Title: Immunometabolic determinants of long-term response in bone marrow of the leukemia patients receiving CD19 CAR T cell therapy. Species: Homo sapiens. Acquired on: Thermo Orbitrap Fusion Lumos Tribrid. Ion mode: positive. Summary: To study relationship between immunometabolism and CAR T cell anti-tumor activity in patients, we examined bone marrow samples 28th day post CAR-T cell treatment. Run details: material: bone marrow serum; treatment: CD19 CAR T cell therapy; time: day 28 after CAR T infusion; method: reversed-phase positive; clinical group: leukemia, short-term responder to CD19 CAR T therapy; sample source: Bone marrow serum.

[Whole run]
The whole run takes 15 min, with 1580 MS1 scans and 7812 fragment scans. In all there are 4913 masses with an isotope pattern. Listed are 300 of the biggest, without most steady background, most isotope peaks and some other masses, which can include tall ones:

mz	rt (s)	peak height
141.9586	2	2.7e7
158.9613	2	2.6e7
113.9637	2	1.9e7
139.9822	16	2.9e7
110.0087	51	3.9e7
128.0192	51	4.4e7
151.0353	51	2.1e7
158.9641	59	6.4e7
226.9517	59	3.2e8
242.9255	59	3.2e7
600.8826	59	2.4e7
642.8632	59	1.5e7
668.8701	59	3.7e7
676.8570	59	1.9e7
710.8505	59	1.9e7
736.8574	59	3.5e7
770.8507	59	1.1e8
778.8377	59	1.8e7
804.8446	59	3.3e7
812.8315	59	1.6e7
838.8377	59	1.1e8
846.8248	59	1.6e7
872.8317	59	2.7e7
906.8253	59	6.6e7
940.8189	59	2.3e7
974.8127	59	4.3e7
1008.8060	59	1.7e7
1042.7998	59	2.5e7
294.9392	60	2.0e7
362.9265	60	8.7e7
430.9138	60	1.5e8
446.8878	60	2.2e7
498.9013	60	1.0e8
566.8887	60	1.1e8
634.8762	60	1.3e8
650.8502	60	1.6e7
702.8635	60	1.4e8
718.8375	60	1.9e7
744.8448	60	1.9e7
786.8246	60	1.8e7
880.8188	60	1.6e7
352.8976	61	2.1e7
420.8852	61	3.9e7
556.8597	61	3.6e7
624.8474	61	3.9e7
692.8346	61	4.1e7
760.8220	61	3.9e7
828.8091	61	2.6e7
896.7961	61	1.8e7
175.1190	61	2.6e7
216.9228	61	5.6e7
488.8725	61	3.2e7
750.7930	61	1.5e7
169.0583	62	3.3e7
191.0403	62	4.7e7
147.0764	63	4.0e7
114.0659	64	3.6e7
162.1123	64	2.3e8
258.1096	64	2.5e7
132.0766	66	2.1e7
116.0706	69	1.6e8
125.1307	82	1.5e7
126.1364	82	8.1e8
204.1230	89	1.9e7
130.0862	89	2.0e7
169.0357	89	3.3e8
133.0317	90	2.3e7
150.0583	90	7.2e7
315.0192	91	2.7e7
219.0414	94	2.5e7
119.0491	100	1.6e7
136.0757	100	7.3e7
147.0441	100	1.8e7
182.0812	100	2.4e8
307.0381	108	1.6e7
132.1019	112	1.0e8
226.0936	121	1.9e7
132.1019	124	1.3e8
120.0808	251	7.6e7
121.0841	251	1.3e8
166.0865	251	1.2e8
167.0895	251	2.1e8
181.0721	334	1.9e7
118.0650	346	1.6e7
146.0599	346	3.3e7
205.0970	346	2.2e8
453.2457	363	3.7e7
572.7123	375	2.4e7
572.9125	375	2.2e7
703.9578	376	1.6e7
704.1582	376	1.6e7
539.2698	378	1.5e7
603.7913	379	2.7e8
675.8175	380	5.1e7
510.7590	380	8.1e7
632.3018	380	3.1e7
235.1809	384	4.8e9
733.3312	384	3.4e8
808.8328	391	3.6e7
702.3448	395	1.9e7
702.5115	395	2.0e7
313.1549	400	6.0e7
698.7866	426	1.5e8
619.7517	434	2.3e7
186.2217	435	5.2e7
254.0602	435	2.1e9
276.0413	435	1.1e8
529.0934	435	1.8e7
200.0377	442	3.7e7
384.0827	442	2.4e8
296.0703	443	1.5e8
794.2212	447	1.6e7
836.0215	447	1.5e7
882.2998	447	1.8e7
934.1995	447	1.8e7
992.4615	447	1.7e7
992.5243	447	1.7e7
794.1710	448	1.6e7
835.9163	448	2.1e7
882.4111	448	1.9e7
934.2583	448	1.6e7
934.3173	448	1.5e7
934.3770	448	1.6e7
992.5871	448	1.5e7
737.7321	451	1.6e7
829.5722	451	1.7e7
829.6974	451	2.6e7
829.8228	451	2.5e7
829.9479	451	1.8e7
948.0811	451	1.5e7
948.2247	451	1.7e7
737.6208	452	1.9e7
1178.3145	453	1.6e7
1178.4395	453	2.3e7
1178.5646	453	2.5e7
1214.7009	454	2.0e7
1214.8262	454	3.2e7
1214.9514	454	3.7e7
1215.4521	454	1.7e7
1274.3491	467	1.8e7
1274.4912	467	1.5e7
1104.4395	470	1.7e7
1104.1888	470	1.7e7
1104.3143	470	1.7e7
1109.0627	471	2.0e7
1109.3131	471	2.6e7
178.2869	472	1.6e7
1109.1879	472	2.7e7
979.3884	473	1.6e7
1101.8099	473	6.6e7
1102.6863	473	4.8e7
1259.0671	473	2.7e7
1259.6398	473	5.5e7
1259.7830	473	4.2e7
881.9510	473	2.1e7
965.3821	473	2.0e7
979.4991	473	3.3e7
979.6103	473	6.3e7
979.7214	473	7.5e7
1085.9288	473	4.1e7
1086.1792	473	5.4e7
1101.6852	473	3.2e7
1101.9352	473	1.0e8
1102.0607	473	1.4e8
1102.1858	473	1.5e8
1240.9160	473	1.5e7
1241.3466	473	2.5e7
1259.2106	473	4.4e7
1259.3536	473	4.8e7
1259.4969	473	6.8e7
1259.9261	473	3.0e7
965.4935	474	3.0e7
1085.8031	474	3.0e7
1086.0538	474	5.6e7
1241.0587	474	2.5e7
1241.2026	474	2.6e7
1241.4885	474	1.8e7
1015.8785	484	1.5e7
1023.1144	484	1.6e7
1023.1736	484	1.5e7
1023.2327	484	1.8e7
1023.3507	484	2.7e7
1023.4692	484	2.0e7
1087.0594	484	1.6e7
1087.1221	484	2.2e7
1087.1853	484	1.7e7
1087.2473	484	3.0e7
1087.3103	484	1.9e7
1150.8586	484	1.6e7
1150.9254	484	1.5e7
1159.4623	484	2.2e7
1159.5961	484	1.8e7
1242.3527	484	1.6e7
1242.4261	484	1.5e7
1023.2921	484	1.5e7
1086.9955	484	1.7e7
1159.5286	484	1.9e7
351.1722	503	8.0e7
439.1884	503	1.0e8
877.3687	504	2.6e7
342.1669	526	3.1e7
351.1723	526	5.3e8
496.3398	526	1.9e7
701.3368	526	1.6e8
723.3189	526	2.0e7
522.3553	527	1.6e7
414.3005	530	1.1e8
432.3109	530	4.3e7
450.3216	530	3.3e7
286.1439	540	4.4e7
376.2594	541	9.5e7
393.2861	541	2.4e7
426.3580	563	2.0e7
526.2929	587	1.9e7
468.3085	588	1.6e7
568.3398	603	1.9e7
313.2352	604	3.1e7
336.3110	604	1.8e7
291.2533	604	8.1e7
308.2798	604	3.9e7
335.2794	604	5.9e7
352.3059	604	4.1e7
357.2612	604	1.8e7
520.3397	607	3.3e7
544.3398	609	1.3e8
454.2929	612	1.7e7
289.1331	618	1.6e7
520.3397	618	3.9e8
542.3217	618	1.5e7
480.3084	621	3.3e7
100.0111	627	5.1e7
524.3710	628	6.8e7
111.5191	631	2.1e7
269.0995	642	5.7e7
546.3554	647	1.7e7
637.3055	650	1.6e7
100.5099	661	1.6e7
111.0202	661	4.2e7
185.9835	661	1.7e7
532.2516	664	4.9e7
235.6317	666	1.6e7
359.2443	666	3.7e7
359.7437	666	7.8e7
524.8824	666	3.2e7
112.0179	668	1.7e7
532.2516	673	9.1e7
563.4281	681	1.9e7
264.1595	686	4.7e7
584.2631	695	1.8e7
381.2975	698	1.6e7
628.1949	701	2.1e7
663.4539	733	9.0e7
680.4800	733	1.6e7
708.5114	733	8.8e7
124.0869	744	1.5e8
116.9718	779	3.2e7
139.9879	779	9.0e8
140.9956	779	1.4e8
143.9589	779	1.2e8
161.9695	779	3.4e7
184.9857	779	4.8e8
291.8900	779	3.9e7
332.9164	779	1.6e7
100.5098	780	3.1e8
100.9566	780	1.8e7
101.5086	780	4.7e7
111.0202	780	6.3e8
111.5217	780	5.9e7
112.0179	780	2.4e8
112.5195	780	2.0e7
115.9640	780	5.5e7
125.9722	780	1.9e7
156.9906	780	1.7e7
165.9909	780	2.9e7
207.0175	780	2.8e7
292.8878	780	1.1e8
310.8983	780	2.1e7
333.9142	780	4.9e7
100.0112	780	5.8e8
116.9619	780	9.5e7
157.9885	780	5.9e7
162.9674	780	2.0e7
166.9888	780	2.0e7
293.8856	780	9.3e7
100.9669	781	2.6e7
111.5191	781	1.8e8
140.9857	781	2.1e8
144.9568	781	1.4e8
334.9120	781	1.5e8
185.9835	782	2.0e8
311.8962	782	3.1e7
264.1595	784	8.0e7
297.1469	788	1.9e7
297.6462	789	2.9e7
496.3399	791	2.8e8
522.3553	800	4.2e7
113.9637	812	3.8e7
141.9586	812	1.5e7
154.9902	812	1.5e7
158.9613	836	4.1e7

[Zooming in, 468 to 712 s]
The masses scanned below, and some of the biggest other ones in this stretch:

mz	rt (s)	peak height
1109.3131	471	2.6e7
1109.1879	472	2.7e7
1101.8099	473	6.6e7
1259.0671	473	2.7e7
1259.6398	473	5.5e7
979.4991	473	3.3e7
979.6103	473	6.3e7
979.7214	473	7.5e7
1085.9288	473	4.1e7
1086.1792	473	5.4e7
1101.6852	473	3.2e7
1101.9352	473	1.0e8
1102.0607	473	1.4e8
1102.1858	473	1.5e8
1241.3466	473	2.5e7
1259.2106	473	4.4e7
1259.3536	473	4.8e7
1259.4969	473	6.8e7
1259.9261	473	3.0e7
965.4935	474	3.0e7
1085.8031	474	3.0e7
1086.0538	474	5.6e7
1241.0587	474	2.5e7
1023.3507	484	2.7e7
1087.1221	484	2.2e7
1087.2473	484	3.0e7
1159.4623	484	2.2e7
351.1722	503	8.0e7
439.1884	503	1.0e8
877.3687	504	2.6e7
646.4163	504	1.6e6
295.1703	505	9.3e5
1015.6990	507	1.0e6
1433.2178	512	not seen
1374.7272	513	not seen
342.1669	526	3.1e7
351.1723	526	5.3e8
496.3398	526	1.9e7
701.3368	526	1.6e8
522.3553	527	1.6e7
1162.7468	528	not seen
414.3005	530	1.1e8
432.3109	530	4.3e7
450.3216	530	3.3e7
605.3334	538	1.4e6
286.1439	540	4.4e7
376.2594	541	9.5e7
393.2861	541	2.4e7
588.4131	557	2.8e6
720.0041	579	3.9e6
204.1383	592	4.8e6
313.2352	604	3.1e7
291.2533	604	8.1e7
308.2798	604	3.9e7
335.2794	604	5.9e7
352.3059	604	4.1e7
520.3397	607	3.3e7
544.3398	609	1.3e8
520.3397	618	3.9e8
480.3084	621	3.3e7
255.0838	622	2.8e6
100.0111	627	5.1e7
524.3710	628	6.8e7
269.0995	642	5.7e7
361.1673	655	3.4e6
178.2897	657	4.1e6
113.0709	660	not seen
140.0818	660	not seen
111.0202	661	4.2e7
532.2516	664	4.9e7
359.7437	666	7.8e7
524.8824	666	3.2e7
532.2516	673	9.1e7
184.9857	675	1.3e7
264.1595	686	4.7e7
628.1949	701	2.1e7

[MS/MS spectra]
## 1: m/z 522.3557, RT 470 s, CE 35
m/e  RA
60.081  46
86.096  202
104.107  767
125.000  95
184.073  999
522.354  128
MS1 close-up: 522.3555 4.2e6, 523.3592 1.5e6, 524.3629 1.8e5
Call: Level 3: LPC 18:1 | C26H52NO7P | [M+H]+.
Assigned peaks:
60.081 = C3H10N+
86.096 = C5H12N+
104.107 = C5H14NO+
125.000 = C2H6O4P+
184.073 = C5H15NO4P+
522.354 = C26H53NO7P+ (precursor)

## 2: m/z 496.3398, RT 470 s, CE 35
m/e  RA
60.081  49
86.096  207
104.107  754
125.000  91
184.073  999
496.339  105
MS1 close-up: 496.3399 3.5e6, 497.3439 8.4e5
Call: Level 3: LPC 16:0 | C24H50NO7P | [M+H]+.
Assigned peaks:
60.081 = C3H10N+
86.096 = C5H12N+
104.107 = C5H14NO+
125.000 = C2H6O4P+
184.073 = C5H15NO4P+
496.339 = C24H51NO7P+ (precursor)

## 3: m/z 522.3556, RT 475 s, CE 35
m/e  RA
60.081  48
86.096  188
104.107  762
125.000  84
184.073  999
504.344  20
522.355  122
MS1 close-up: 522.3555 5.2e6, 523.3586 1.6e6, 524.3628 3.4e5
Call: Lipid: LPC 18:1 (C26H52NO7P, [M+H]+). Double-bond position and branching are not determined.
Assigned peaks:
60.081 = C3H10N+
86.096 = C5H12N+
104.107 = C5H14NO+
125.000 = C2H6O4P+
184.073 = C5H15NO4P+
522.355 = C26H53NO7P+ (precursor)

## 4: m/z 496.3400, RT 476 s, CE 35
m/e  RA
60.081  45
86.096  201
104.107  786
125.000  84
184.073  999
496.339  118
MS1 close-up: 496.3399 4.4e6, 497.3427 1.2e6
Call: LPC 16:0, C24H50NO7P, [M+H]+; lysophosphatidylcholine by its class-specific fragments.
Assigned peaks:
60.081 = C3H10N+
86.096 = C5H12N+
104.107 = C5H14NO+
125.000 = C2H6O4P+
184.073 = C5H15NO4P+
496.339 = C24H51NO7P+ (precursor)

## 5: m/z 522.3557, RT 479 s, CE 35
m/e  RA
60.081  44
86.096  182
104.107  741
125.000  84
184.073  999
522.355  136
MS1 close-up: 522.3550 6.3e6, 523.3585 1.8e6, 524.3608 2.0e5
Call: Level 3: LPC 18:1 | C26H52NO7P | [M+H]+.
Assigned peaks:
60.081 = C3H10N+
86.096 = C5H12N+
104.107 = C5H14NO+
125.000 = C2H6O4P+
184.073 = C5H15NO4P+
522.355 = C26H53NO7P+ (precursor)

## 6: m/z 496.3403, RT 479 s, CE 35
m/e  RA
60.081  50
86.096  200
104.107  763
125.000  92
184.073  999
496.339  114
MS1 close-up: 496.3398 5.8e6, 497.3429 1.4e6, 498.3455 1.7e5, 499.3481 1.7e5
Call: LPC 16:0, C24H50NO7P, [M+H]+; lysophosphatidylcholine by its class-specific fragments.
Assigned peaks:
60.081 = C3H10N+
86.096 = C5H12N+
104.107 = C5H14NO+
125.000 = C2H6O4P+
184.073 = C5H15NO4P+
496.339 = C24H51NO7P+ (precursor)

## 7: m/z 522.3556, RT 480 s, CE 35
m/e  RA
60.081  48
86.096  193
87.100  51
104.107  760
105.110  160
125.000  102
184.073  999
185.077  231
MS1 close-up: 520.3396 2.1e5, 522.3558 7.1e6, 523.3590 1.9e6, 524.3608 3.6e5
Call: lysophosphatidylcholine; LPC 18:1; C26H52NO7P; [M+H]+.
Assigned peaks:
60.081 = C3H10N+
86.096 = C5H12N+
104.107 = C5H14NO+
125.000 = C2H6O4P+
184.073 = C5H15NO4P+

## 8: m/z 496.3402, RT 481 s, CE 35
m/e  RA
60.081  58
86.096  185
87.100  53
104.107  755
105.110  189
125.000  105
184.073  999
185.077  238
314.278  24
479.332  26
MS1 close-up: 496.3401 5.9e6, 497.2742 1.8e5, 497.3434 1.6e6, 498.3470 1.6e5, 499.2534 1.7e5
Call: lysophosphatidylcholine; LPC 16:0; C24H50NO7P; [M+H]+.
Assigned peaks:
60.081 = C3H10N+
86.096 = C5H12N+
104.107 = C5H14NO+
125.000 = C2H6O4P+
184.073 = C5H15NO4P+

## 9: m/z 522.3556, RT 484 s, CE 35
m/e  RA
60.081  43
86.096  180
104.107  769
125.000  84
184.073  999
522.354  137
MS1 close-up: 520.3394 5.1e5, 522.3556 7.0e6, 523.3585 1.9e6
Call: [M+H]+ of LPC 18:1, C26H52NO7P (rule-based lipid annotation).
Assigned peaks:
60.081 = C3H10N+
86.096 = C5H12N+
104.107 = C5H14NO+
125.000 = C2H6O4P+
184.073 = C5H15NO4P+
522.354 = C26H53NO7P+ (precursor)

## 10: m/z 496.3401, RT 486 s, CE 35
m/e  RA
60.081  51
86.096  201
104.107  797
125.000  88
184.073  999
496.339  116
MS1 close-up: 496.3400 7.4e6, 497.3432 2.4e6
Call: LPC 16:0, C24H50NO7P, [M+H]+; lysophosphatidylcholine by its class-specific fragments.
Assigned peaks:
60.081 = C3H10N+
86.096 = C5H12N+
104.107 = C5H14NO+
125.000 = C2H6O4P+
184.073 = C5H15NO4P+
496.339 = C24H51NO7P+ (precursor)

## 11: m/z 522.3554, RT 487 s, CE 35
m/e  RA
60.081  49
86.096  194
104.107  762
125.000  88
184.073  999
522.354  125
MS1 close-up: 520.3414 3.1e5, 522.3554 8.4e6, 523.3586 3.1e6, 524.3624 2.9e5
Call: lysophosphatidylcholine; LPC 18:1; C26H52NO7P; [M+H]+. The chain is known only by its carbons and double bonds.
Assigned peaks:
60.081 = C3H10N+
86.096 = C5H12N+
104.107 = C5H14NO+
125.000 = C2H6O4P+
184.073 = C5H15NO4P+
522.354 = C26H53NO7P+ (precursor)

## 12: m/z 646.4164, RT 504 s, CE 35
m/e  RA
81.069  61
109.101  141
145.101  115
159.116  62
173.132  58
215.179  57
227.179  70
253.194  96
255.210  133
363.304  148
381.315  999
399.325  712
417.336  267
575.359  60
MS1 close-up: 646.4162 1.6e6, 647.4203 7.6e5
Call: C33H60NO11+; most likely C33H56O11 as [M+NH4]+. No structure assigned.

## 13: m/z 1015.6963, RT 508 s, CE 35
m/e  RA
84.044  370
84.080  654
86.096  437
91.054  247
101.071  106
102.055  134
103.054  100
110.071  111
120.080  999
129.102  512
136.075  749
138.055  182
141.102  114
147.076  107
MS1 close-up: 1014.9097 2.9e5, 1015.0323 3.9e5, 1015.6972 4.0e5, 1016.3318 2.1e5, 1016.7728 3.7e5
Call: Small ions: 147.076 C5H11N2O3+, 141.102 C7H13N2O+, 138.055 C7H8NO2+, 136.075 C8H10NO+, 129.102 C6H13N2O+, 120.080 C8H10N+, 110.071 C5H8N3+, 103.054 C8H7+, 102.055 C4H8NO2+, 101.071 C4H9N2O+, 91.054 C7H7+, 86.096 C5H12N+, 84.080 C5H10N+, 84.044 C4H6NO+. No confident formula. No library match. The spectrum may be mixed.

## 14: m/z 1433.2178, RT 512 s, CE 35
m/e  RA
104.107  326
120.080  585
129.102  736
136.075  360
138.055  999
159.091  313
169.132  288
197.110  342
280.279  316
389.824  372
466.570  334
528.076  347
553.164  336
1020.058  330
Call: Small ions: 159.091 C10H11N2+, 138.055 C7H8NO2+, 129.102 C6H13N2O+, 120.080 C8H10N+, 104.107 C5H14NO+. No confident formula. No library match.

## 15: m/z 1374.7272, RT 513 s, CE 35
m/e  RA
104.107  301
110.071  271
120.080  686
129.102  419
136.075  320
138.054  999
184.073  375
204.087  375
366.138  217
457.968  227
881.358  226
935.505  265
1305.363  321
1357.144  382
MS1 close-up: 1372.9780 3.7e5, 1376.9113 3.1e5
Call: Small ions: 138.054 C7H8NO2+, 136.075 C8H10NO+, 129.102 C6H13N2O+, 120.080 C8H10N+, 110.071 C5H8N3+, 104.107 C5H14NO+. No confident formula. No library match.

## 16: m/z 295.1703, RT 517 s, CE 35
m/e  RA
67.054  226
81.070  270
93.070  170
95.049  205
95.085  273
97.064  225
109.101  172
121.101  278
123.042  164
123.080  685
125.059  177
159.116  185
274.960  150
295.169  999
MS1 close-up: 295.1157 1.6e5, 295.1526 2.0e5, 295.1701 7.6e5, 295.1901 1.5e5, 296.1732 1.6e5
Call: Small ions: 159.116 C12H15+, 125.059 C7H9O2+, 123.080 C8H11O+, 121.101 C9H13+, 109.101 C8H13+, 97.064 C6H9O+, 95.085 C7H11+, 95.049 C6H7O+, 93.070 C7H9+, 81.070 C6H9+, 67.054 C5H7+. No confident formula. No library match.

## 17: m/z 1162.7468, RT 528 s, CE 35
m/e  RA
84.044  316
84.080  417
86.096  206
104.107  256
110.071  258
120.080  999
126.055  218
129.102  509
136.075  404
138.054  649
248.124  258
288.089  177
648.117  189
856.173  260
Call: Small ions: 138.054 C7H8NO2+, 136.075 C8H10NO+, 129.102 C6H13N2O+, 126.055 C6H8NO2+, 120.080 C8H10N+, 110.071 C5H8N3+, 104.107 C5H14NO+, 86.096 C5H12N+, 84.080 C5H10N+, 84.044 C4H6NO+. No confident formula. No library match.

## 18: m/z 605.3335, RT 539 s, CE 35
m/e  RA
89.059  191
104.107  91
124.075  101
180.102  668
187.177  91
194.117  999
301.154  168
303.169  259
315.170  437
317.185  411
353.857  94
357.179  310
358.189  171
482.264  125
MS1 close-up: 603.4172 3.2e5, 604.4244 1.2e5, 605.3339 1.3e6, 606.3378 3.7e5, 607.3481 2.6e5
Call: C34H45N4O6+; most likely C34H44N4O6 as [M+H]+. No structure assigned. Class: Tetrapyrroles and derivatives.
Assigned peaks:
104.107 = C5H14NO+
124.075 = C7H10NO+
180.102 = C10H14NO2+
194.117 = C11H16NO2+
301.154 = C17H21N2O3+
303.169 = C17H23N2O3+
317.185 = C18H25N2O3+
357.179 = C20H25N2O4+
482.264 = C27H36N3O5+

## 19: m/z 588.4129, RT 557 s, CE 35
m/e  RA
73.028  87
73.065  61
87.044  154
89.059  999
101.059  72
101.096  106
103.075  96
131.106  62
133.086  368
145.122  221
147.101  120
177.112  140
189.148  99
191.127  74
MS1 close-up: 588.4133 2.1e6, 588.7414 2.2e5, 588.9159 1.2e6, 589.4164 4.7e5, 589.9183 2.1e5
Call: Small ions: 147.101 C7H15O3+, 145.122 C8H17O2+, 133.086 C6H13O3+, 131.106 C7H15O2+, 103.075 C5H11O2+, 101.096 C6H13O+, 101.059 C5H9O2+, 89.059 C4H9O2+, 87.044 C4H7O2+, 73.065 C4H9O+, 73.028 C3H5O2+. No confident formula. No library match.

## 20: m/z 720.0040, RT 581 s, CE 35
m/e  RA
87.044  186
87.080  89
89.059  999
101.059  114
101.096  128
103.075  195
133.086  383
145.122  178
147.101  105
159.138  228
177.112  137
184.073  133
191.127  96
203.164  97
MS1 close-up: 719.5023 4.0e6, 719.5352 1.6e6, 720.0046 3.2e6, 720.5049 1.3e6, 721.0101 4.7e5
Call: Small ions: 159.138 C9H19O2+, 147.101 C7H15O3+, 145.122 C8H17O2+, 133.086 C6H13O3+, 103.075 C5H11O2+, 101.096 C6H13O+, 101.059 C5H9O2+, 89.059 C4H9O2+, 87.080 C5H11O+, 87.044 C4H7O2+. No confident formula. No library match. The spectrum may be mixed.

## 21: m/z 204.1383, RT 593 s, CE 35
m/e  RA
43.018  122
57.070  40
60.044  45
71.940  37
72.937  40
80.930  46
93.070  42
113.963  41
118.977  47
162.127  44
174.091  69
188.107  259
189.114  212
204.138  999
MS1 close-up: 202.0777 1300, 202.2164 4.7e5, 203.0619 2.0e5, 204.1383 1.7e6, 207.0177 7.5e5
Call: Composition C13H18NO+; not identified further. This scan alone may not settle the call.
Assigned peaks:
43.018 = C2H3O+
57.070 = C4H9+
60.044 = C2H6NO+
93.070 = C7H9+
162.127 = C11H16N+ loss of C2H2O
174.091 = C11H12NO+ loss of C2H6
188.107 = C12H14NO+ loss of CH4
189.114 = C12H15NO+•
204.138 = C13H18NO+ (precursor)

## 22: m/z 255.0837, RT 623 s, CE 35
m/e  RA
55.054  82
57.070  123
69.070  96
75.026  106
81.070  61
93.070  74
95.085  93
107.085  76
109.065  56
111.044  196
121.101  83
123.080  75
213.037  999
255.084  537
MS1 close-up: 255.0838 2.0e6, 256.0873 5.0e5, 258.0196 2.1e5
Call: Mass differences fit C3H6 to 213.037. Candidate ion formulas, none certain: C16H15OS+, score 0.62; C10H16NaO6+, score 0.12. If right, neutral C16H14OS, [M+H]+. Assuming C16H15OS+: fragment formulas: 213.037 C13H9OS+, 123.080 C8H11O+, 109.065 C7H9O+, 107.085 C8H11+, 93.070 C7H9+, 81.070 C6H9+, 75.026 C3H7S+, 69.070 C5H9+, 57.070 C4H9+, 55.054 C4H7+. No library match.

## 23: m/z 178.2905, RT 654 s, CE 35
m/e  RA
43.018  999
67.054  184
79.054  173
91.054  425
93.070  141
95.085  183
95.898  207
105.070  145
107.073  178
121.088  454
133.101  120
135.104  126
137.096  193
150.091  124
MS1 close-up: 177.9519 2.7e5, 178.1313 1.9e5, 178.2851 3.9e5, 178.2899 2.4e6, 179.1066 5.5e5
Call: No confident formula. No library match.

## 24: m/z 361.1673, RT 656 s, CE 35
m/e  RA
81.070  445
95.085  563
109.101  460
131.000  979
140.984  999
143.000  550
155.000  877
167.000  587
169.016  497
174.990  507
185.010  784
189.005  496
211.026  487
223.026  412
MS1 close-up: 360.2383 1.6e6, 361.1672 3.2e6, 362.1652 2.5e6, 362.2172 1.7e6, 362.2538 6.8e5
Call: Small ions: 109.101 C8H13+, 95.085 C7H11+, 81.070 C6H9+. No confident formula. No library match.

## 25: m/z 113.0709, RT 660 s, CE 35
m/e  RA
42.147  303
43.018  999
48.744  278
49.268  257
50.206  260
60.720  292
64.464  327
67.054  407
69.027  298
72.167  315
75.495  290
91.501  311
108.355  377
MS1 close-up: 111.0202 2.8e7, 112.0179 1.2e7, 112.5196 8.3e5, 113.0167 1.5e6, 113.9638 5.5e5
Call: C5H9N2O+; most likely C5H8N2O as [M+H]+. No structure assigned. Much of the strong signal is not assigned to this ion.

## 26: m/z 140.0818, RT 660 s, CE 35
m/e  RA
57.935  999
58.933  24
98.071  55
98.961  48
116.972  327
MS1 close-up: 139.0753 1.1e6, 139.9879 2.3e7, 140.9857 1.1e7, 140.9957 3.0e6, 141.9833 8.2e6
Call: C6H10N3O+; most likely C6H9N3O as [M+H]+. No structure assigned. Much of the strong signal is not assigned to this ion.

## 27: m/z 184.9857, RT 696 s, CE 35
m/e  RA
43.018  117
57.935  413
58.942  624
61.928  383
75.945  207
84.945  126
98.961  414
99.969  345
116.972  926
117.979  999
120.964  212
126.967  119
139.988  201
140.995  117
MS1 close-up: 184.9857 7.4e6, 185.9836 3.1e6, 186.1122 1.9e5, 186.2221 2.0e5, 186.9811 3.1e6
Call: Likely inorganic or metal-containing ion.

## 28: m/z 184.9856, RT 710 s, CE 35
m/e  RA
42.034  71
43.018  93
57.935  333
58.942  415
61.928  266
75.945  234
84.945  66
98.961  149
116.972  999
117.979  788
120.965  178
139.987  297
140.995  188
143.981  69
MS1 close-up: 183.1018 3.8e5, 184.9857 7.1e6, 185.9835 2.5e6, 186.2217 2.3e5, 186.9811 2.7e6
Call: Likely inorganic or metal-containing ion.

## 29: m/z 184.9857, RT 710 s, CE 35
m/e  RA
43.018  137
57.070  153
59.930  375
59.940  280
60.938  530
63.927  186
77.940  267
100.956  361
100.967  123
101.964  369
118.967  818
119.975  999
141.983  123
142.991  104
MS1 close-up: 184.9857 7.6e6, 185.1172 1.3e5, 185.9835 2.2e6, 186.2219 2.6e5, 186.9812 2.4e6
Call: Likely inorganic or metal-containing ion.

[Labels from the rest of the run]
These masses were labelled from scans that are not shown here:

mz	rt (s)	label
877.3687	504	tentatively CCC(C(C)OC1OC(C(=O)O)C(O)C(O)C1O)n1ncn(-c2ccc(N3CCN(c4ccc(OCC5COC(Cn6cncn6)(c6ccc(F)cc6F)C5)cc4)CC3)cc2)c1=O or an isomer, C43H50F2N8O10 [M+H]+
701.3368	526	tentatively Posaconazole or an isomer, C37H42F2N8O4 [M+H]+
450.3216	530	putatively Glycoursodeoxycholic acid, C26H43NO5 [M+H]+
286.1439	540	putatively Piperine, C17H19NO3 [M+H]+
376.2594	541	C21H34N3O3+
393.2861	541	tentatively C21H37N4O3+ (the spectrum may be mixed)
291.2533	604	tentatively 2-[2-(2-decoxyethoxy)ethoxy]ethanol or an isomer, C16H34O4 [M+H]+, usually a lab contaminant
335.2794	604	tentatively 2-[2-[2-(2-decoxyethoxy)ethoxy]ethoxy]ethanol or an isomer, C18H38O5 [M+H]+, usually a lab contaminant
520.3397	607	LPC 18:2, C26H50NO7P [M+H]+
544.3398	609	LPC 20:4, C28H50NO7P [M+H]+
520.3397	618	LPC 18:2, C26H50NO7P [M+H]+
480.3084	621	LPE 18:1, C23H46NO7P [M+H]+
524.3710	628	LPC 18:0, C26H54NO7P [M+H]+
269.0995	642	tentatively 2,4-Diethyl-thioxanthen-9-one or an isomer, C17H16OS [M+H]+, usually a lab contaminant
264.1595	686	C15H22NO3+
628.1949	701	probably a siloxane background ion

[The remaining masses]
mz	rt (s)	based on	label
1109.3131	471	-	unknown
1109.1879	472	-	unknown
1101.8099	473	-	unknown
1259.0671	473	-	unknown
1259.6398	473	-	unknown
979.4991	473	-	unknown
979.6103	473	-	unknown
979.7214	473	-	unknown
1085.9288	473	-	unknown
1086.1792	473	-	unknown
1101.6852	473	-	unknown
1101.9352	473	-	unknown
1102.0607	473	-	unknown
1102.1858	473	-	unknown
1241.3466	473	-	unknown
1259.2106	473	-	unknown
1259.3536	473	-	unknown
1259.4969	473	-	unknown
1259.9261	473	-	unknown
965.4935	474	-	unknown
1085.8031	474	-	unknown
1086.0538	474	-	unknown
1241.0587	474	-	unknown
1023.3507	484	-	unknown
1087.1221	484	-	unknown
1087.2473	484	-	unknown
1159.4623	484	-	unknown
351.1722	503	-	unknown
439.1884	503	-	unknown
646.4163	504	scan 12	probably C33H56O11 [M+NH4]+
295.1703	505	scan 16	unknown
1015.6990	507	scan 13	unknown
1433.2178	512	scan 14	unknown
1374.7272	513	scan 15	unknown
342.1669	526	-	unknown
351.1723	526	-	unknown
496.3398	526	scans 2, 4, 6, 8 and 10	LPC 16:0, C24H50NO7P [M+H]+
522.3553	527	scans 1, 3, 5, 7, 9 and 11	LPC 18:1, C26H52NO7P [M+H]+
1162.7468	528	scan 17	unknown
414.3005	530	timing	probably [M+H-2H2O]+ of the molecule that gives 450.3216 (putatively Glycoursodeoxycholic acid)
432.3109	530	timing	probably [M+H-H2O]+ of the molecule that gives 450.3216 (putatively Glycoursodeoxycholic acid)
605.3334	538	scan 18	probably C34H44N4O6 [M+H]+
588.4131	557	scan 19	unknown
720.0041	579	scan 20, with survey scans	probably an isotope peak of 719.5021
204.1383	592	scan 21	probably C13H18NO+
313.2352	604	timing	probably [M+Na]+ of the molecule that gives 291.2533 (tentatively 2-[2-(2-decoxyethoxy)ethoxy]ethanol or an isomer), usually a lab contaminant
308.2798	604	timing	probably [M+NH4]+ of the molecule that gives 291.2533 (tentatively 2-[2-(2-decoxyethoxy)ethoxy]ethanol or an isomer), usually a lab contaminant
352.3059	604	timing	probably [M+NH4]+ of the molecule that gives 335.2794 (C18H38O5), usually a lab contaminant
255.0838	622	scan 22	unknown
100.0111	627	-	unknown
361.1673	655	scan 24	unknown
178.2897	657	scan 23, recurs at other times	unknown (perhaps background, or a peak's tail)
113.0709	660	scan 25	probably C5H8N2O [M+H]+ (the spectrum may be mixed) (not in the survey scan, so doubtful)
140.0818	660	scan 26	probably C6H9N3O [M+H]+ (the spectrum may be mixed) (not in the survey scan, so doubtful)
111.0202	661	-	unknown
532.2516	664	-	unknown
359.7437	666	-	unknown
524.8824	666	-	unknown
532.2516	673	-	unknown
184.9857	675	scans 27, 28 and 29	probably an inorganic or metal-containing ion

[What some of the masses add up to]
- At 530 s, 3 masses probably come from one molecule, putatively Glycoursodeoxycholic acid (C26H43NO5): 450.3216 [M+H]+, 432.3109 [M+H-H2O]+ and 414.3005 [M+H-2H2O]+.
- At 604 s, 3 masses probably come from one molecule, tentatively 2-[2-(2-decoxyethoxy)ethoxy]ethanol or an isomer (C16H34O4), usually a lab contaminant: 291.2533 [M+H]+, 313.2352 [M+Na]+ and 308.2798 [M+NH4]+.
- At 604 s, 2 masses probably come from one molecule, tentatively 2-[2-[2-(2-decoxyethoxy)ethoxy]ethoxy]ethanol or an isomer (C18H38O5), usually a lab contaminant: 335.2794 [M+H]+ and 352.3059 [M+NH4]+.